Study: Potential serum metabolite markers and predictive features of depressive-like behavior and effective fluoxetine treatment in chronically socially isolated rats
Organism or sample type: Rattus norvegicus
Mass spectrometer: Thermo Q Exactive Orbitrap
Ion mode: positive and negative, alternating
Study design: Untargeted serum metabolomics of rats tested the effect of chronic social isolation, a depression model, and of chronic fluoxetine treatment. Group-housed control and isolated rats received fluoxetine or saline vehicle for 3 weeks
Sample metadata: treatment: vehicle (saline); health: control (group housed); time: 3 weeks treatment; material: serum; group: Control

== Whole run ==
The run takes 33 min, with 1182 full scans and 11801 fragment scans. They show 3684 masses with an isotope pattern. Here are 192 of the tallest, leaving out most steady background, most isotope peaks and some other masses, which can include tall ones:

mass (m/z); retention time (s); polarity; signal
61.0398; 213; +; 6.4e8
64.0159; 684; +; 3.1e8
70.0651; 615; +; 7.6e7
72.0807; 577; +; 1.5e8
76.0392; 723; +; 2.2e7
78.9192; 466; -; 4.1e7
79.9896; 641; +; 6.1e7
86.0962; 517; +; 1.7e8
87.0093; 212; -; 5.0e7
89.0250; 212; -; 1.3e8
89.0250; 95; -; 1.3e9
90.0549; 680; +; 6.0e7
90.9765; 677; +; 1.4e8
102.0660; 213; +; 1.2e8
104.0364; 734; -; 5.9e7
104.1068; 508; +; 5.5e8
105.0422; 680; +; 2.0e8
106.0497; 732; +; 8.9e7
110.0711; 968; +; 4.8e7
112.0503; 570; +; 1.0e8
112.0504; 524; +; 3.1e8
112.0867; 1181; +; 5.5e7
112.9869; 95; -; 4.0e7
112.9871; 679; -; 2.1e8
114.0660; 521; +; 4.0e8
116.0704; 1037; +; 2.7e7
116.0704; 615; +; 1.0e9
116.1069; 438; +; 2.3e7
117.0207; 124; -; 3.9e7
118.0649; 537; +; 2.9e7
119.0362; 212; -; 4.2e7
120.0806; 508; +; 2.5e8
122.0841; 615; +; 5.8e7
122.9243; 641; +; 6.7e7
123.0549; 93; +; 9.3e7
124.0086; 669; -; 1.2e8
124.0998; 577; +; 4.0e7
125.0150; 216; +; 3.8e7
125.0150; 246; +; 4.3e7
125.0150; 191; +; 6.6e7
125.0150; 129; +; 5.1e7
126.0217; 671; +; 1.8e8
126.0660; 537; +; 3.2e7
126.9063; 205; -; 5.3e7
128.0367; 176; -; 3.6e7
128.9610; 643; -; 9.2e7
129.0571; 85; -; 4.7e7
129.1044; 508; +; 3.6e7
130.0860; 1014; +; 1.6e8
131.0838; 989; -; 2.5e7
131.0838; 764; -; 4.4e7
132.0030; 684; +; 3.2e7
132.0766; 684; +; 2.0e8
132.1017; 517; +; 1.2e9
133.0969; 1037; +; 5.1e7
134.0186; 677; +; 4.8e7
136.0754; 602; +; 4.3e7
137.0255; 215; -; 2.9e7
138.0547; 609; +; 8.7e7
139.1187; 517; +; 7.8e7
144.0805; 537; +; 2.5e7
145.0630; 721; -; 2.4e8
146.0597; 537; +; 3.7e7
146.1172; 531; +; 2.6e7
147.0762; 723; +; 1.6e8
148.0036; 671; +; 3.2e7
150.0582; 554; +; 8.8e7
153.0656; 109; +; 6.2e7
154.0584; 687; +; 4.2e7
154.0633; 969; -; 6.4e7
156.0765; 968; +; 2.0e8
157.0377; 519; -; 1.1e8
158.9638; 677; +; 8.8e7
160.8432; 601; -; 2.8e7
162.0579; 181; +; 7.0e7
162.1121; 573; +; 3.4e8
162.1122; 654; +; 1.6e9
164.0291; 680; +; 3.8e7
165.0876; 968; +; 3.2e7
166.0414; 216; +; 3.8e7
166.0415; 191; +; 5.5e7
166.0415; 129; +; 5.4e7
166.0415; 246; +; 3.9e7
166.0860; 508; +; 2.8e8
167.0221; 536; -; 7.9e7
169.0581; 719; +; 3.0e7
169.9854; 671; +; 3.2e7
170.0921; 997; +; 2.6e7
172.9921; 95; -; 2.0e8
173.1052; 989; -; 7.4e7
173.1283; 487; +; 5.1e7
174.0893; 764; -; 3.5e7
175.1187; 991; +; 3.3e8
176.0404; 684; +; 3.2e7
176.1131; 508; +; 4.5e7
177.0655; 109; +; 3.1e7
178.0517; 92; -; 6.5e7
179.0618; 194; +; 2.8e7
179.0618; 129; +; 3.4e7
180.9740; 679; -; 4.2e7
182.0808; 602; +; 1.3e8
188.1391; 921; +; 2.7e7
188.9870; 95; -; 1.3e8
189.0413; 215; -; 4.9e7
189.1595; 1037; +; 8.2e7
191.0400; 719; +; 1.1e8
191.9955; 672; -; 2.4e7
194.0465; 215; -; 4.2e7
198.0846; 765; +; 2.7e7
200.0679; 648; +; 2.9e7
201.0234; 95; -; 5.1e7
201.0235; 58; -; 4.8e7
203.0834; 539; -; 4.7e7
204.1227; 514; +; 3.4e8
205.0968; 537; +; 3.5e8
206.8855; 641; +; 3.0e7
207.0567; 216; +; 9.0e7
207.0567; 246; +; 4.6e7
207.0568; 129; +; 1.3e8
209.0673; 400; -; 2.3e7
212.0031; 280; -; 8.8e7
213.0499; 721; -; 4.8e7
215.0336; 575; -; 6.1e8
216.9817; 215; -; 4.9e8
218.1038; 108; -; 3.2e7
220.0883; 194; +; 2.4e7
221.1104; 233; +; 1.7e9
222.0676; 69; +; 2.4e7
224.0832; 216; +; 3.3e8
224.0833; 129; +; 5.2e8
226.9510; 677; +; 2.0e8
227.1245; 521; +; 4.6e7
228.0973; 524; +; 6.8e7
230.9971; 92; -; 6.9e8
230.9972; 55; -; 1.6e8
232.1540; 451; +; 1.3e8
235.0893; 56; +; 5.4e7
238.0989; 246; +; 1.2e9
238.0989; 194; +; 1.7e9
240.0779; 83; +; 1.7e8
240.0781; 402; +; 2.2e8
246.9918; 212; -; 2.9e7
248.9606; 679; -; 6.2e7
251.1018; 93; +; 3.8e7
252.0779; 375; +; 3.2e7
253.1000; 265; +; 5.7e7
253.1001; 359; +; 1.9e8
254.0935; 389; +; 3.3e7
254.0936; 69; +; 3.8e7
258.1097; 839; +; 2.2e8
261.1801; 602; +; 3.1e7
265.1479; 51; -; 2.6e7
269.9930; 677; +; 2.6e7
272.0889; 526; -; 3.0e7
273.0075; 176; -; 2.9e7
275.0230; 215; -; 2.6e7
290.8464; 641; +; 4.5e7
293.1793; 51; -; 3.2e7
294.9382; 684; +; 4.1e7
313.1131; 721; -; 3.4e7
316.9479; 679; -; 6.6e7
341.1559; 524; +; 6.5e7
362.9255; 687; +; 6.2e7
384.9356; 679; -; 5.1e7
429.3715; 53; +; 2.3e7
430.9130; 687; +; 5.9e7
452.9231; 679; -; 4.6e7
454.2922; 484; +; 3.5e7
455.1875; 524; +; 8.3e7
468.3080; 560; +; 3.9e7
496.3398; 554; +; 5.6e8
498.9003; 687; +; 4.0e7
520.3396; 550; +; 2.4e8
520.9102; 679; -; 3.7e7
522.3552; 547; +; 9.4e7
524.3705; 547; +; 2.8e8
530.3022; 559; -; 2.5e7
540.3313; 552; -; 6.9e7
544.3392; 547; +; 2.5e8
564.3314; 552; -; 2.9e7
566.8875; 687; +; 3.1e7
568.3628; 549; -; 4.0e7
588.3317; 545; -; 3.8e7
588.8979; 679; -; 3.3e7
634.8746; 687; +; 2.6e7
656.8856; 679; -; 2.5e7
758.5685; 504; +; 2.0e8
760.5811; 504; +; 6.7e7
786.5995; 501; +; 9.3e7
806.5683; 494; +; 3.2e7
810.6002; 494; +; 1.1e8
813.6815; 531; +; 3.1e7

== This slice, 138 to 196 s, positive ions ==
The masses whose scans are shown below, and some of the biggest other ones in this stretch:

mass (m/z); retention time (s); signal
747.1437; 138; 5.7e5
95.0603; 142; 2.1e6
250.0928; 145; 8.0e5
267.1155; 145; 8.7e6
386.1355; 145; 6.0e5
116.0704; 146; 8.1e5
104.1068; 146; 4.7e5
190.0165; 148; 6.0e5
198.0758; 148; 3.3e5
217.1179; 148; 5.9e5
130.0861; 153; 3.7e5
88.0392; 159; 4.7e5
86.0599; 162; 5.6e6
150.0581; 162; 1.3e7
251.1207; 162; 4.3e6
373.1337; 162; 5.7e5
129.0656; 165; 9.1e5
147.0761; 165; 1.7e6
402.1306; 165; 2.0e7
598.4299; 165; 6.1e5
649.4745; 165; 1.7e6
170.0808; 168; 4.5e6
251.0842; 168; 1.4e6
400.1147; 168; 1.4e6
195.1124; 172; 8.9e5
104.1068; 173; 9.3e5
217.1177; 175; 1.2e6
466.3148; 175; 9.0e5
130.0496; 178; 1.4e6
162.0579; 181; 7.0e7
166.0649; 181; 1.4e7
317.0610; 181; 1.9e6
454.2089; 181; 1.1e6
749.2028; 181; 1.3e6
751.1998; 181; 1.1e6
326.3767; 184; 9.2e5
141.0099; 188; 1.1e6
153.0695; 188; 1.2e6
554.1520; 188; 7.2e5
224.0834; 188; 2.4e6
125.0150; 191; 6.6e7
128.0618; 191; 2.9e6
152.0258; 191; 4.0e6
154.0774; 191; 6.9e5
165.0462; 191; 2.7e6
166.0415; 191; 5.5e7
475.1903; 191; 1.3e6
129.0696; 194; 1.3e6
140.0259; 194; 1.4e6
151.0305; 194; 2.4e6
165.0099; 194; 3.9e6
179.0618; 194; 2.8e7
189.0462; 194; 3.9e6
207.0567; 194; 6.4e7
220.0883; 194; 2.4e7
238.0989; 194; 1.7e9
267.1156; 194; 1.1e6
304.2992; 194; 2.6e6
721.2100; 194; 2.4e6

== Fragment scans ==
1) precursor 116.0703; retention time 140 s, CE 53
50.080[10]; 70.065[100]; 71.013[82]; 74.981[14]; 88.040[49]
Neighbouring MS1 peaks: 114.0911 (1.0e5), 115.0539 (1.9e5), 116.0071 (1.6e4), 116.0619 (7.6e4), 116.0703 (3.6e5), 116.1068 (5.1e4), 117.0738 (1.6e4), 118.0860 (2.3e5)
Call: Assigned ions: 71.013 C3H3O2+, 70.065 C4H8N+. Likely formula C5H9NO2 ([M+H]+, ion C5H10NO2+).

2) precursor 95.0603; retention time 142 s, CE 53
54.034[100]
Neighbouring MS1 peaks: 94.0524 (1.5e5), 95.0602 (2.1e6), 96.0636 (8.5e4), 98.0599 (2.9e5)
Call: Ion formula C5H7N2+; adduct and structure open.

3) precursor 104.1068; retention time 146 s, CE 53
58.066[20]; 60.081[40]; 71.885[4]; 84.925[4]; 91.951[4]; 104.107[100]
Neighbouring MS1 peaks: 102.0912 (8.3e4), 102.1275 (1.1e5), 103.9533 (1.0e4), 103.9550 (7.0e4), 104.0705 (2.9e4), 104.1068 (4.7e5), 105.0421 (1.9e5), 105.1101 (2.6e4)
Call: Peaks explained: 60.081 C3H10N+, 58.066 C3H8N+. Ion formula C5H14NO+; adduct and structure open. Likely class: Organonitrogen compounds.

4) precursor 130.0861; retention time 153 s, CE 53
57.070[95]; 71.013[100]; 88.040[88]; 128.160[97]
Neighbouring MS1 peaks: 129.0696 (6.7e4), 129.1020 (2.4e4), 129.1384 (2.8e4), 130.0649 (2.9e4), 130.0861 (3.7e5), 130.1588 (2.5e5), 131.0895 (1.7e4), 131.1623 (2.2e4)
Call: Peaks explained: 88.040 C3H6NO2+, 71.013 C3H3O2+, 57.070 C4H9+. Ion formula C6H12NO2+; adduct and structure open.

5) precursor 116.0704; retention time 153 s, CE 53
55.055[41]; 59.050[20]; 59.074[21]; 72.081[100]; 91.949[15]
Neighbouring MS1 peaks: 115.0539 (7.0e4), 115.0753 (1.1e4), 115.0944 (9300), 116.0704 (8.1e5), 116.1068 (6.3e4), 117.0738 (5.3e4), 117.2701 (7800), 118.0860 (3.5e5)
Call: Assigned ions: 72.081 C4H10N+, 59.050 C3H7O+, 55.055 C4H7+. Ion formula C5H10NO2+; adduct and structure open.
Structure candidates for C5H9NO2 [M+H]+, most likely first: 4,4-dimethyl-1,3-oxazolidin-2-one, CC1(C)COC(=O)N1: 24%; but-1-en-2-ylcarbamic acid, C=C(CC)NC(=O)O: 9%; cyclopropylmethylcarbamic acid, O=C(O)NCC1CC1: 3%; not listed: 64%

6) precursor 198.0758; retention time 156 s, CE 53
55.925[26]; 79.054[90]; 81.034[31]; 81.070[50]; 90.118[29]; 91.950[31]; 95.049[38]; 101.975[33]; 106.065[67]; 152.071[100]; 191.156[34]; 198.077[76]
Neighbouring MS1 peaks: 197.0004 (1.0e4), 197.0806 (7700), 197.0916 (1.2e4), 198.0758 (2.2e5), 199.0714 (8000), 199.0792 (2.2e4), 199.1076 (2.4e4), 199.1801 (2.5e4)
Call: Ion formula C9H12NO4+; adduct and structure open.
Structure candidates for C9H11NO4 [M+H]+, most likely first: 2-(4-hydroxy-3,5-dimethyl-6-oxo-1H-pyridin-2-yl)acetic acid, Cc1c(O)nc(CC(=O)O)c(C)c1O: 17%; dopa, NC(Cc1ccc(O)c(O)c1)C(=O)O: 12%; CC1(O)CC2CC(=O)C1C(C(=O)O)=N2 (in silico): 3%; not listed: 68%

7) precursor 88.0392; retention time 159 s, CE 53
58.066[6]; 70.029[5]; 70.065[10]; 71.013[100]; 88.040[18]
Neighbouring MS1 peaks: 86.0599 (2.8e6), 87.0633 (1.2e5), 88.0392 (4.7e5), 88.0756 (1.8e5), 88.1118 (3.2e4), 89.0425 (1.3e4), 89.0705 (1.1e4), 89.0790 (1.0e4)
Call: Fragments: 71.013 C3H3O2+, 70.029 C3H4NO+. Ion formula C3H6NO2+; adduct and structure open.

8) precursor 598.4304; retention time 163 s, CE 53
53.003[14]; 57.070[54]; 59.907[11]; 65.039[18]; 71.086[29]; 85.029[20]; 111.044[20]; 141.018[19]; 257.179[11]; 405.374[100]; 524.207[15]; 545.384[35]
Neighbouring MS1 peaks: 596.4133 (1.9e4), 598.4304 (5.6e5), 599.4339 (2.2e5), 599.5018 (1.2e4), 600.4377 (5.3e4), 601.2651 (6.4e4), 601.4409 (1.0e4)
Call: Likely formula C33H56O8 ([M+NH4]+, ion C33H60NO8+).
Structure candidates for C33H56O8 [M+NH4]+, most likely first: CCCCCCCCCCCCCCCCCCCCCc1cc(O)cc(OC2OC(C(=O)O)C(O)C(O)C2O)c1 (in silico): 18%; not listed: 82%

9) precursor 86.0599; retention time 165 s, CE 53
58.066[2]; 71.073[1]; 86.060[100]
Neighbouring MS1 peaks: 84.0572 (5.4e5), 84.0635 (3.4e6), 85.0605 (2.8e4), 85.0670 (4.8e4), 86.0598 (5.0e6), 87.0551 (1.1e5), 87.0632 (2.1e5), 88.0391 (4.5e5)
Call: Ion formula C4H8NO+; adduct and structure open. May be an in-source fragment.

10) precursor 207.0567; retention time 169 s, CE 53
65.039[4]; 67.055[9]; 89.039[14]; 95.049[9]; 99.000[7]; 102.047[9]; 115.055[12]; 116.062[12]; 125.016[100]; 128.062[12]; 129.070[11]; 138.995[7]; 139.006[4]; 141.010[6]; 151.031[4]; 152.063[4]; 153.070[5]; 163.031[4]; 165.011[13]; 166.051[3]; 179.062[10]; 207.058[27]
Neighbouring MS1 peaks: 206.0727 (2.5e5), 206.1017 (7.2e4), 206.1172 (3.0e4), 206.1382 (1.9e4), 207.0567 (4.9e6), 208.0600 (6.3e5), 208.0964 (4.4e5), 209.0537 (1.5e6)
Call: Fragment formulas: 179.062 C11H12Cl+, 165.011 C9H6ClO+, 129.070 C10H9+, 125.016 C7H6Cl+, 115.055 C9H7+, 89.039 C7H5+. Ion formula C12H12ClO+; adduct and structure open.
Structure candidates for C12H13ClO2 [M+H-H2O]+, most likely first: 2-(2-chlorophenyl)-2-hydroxycyclohexan-1-one, O=C1CCCCC1(O)c1ccccc1Cl: 15%; not listed: 85%

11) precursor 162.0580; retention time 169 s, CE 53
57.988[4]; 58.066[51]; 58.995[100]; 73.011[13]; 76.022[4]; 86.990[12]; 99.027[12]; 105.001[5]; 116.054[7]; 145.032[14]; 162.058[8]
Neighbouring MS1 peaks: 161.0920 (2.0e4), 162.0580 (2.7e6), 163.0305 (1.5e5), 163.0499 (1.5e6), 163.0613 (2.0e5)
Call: Likely formula C6H11NO2S ([M+H]+, ion C6H12NO2S+).
Structure candidates for C6H11NO2S [M+H]+, most likely first: CC1(C)NC(C(=O)O)CS1: 29%; 2-ethyl-1,3-thiazolidine-4-carboxylic acid, CCC1NC(C(=O)O)CS1: 24%; 6-methylthiomorpholine-3-carboxylic acid, CC1CNC(C(=O)O)CS1: 4%; not listed: 43%

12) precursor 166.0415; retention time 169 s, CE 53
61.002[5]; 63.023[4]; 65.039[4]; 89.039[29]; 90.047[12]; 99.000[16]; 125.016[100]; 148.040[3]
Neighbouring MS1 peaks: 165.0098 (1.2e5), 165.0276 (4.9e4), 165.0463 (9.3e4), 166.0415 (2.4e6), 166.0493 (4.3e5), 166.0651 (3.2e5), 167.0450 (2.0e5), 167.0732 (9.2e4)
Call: Fragment formulas: 125.016 C7H6Cl+, 99.000 C5H4Cl+, 89.039 C7H5+, 65.039 C5H5+. Ion formula C9H9ClN+; adduct and structure open.

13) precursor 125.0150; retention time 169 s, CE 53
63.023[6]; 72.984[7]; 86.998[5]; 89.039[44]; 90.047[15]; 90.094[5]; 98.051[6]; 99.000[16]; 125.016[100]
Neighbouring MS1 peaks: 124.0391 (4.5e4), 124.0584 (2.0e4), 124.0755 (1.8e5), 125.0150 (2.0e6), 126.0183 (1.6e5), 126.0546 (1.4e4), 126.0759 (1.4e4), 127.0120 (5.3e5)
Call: Comes out with scan 10, which has this ion among its fragments, so it may be a piece formed before the scan. Going by this scan only: Ion formula C7H6Cl+; adduct and structure open.

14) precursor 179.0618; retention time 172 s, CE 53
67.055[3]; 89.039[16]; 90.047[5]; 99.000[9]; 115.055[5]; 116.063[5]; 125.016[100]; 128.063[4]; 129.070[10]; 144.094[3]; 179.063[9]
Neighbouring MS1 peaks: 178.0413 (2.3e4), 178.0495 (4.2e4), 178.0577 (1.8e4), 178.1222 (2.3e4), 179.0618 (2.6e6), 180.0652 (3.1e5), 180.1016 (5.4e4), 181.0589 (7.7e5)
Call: Elutes with scan 10, which has this ion among its fragments, so it may be a piece formed before the scan. Without that clue: Ion formula C11H12Cl+; adduct and structure open.

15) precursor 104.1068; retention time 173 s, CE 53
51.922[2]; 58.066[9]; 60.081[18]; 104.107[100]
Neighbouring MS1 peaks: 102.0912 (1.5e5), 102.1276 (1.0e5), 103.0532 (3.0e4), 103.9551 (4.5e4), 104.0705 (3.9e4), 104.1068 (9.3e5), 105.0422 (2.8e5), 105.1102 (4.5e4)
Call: Ion formula C5H14NO+; adduct and structure open. Likely class: Organonitrogen compounds.

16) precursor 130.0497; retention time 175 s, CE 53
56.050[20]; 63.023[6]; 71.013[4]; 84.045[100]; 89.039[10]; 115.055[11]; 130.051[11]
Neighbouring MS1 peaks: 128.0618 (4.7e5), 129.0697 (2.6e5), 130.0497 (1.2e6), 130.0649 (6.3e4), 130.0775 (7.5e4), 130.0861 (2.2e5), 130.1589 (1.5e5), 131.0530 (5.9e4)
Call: Assigned product ions: 84.045 C4H6NO+, 71.013 C3H3O2+, 56.050 C3H6N+. Ion formula C5H8NO3+; adduct and structure open.

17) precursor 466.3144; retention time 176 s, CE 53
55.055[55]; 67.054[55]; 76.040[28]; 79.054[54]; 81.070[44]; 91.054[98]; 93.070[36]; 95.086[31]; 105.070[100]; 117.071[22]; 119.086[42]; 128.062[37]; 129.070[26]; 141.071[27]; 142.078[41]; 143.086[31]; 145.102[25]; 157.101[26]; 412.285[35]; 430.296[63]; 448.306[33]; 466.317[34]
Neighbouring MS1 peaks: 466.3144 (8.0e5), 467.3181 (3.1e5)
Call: Ion formula C26H44NO6+; adduct and structure open.

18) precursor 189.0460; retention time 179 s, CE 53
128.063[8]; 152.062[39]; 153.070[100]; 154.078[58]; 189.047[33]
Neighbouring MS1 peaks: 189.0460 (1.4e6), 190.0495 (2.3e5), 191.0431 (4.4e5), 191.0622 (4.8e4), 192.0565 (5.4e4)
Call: Ion formula C12H10Cl+; adduct and structure open.
Structure candidates, most likely first: 1-(8-chloronaphthalen-1-yl)ethanol, CC(O)c1cccc2cccc(Cl)c12 as [M+H-H2O]+: 14%; Clc1ccc(-c2ccccc2)cc1 as [M+H]+: 5%; not listed: 81%

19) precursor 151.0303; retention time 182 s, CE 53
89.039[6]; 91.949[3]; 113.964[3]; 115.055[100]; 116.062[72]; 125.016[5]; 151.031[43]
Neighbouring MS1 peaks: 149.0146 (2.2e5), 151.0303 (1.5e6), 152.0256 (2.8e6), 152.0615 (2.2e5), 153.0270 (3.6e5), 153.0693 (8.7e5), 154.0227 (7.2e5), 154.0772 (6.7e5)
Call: Peaks explained: 125.016 C7H6Cl+, 115.055 C9H7+, 89.039 C7H5+. Ion formula C9H8Cl+; adduct and structure open.

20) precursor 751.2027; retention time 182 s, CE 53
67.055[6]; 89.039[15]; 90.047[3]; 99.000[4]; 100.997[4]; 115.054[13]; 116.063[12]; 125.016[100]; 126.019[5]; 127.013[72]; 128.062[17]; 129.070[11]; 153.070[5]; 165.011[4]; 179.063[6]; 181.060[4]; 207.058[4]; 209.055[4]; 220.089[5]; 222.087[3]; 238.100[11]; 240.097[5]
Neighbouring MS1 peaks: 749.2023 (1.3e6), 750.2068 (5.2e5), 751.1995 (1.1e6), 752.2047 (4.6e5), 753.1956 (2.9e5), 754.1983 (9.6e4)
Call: Unknown.

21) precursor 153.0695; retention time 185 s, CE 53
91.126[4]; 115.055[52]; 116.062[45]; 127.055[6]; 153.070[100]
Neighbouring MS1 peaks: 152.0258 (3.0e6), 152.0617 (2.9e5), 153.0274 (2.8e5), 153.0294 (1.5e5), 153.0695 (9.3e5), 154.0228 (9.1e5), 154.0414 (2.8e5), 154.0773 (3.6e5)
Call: Fragment formulas: 127.055 C10H7+, 115.055 C9H7+. Ion formula C12H9+; adduct and structure open.

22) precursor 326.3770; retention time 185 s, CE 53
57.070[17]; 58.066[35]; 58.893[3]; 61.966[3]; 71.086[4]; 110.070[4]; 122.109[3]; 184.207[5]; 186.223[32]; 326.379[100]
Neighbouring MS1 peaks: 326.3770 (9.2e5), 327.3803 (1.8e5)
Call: Peaks explained: 186.223 C12H28N+, 58.066 C3H8N+. [M]+ of C22H48N: Didecyl-dimethylammonium, CCCCCCCCCC[N+](C)(C)CCCCCCCCCC, or an isomer much like it.

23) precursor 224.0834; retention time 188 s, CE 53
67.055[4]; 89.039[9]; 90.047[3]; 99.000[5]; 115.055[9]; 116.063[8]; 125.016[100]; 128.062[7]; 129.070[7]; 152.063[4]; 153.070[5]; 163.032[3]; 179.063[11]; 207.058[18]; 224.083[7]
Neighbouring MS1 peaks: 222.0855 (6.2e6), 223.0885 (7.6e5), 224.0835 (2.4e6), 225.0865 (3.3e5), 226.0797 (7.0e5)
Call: Assigned ions: 207.058 C12H12ClO+, 179.063 C11H12Cl+, 129.070 C10H9+, 125.016 C7H6Cl+, 115.055 C9H7+, 67.055 C5H7+. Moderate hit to Norketamine, NC1(c2ccccc2Cl)CCCCC1=O; C12H14ClNO as [M+H]+. The formula is firmer than the structure.

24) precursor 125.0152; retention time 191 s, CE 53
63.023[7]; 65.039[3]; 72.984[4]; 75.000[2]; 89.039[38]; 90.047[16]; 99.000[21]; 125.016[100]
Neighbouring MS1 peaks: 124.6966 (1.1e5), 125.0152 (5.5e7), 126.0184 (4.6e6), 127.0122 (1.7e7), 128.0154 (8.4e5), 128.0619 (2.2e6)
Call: This mass peaks at the same time as that of scan 10, whose fragments include this mass, so it may be a piece formed before the scan. Going by this scan only: Ion formula C7H6Cl+; adduct and structure open.

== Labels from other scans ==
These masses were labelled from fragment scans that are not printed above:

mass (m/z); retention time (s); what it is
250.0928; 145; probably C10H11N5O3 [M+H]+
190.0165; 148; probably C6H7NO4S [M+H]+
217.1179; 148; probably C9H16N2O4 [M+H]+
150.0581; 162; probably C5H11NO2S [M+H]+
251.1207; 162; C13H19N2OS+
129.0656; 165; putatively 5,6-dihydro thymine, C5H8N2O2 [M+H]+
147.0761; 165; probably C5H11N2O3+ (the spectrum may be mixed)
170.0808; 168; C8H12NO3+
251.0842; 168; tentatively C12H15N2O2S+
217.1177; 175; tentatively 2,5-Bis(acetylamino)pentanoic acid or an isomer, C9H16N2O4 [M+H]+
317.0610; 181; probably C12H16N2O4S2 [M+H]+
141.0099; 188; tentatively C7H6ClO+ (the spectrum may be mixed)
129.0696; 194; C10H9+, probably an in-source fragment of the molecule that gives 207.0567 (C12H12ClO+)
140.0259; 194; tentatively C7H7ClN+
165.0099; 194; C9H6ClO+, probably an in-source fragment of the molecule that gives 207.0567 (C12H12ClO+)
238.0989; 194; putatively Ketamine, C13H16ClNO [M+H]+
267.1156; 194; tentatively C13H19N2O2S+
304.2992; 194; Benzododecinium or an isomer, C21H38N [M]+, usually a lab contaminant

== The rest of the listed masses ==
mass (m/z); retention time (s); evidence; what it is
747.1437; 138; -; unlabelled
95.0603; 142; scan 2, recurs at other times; C5H7N2+ (perhaps background, or a peak's tail)
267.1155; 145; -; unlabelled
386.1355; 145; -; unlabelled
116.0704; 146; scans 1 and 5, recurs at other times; probably C5H9NO2 [M+H]+ (perhaps background, or a peak's tail)
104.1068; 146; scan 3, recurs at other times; C5H14NO+ (perhaps background, or a peak's tail)
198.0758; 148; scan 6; C9H12NO4+
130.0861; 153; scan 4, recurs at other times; C6H12NO2+ (perhaps background, or a peak's tail)
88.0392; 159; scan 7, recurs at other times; C3H6NO2+ (perhaps background, or a peak's tail)
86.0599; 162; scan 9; C4H8NO+
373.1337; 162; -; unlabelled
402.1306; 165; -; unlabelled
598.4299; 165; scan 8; probably C33H56O8 [M+NH4]+
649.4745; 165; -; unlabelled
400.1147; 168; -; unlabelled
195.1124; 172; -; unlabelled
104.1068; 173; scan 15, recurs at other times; C5H14NO+ (perhaps background, or a peak's tail)
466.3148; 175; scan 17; C26H44NO6+
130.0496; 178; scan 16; C5H8NO3+
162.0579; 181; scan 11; probably C6H11NO2S [M+H]+
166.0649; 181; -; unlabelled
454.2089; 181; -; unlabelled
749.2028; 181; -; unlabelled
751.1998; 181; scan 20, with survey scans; probably an isotope peak of 749.2028
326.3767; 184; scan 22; Didecyl-dimethylammonium or an isomer, C22H48N [M]+, usually a lab contaminant
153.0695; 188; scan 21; C12H9+
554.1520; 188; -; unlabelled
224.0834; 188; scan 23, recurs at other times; tentatively Norketamine or an isomer, C12H14ClNO [M+H]+ (perhaps background, or a peak's tail)
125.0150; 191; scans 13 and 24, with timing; C7H6Cl+, probably an in-source fragment of the molecule that gives 207.0567 (C12H12ClO+)
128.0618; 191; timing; probably an in-source fragment of the molecule that gives 207.0567 (C12H12ClO+)
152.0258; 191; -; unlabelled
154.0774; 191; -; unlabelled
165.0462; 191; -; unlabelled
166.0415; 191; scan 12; C9H9ClN+
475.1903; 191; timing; probably [2M+H]+ of the molecule that gives 238.0989 (putatively Ketamine)
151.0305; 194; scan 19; C9H8Cl+
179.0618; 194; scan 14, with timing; C11H12Cl+, probably an in-source fragment of the molecule that gives 207.0567 (C12H12ClO+)
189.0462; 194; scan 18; C12H10Cl+
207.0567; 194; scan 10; C12H12ClO+
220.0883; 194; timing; probably [M+H-H2O]+ of the molecule that gives 238.0989 (putatively Ketamine)
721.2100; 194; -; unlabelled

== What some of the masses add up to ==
- At 194 s, 3 masses probably come from one molecule, putatively Ketamine (C13H16ClNO): 238.0989 [M+H]+, 220.0883 [M+H-H2O]+ and 475.1903 [2M+H]+.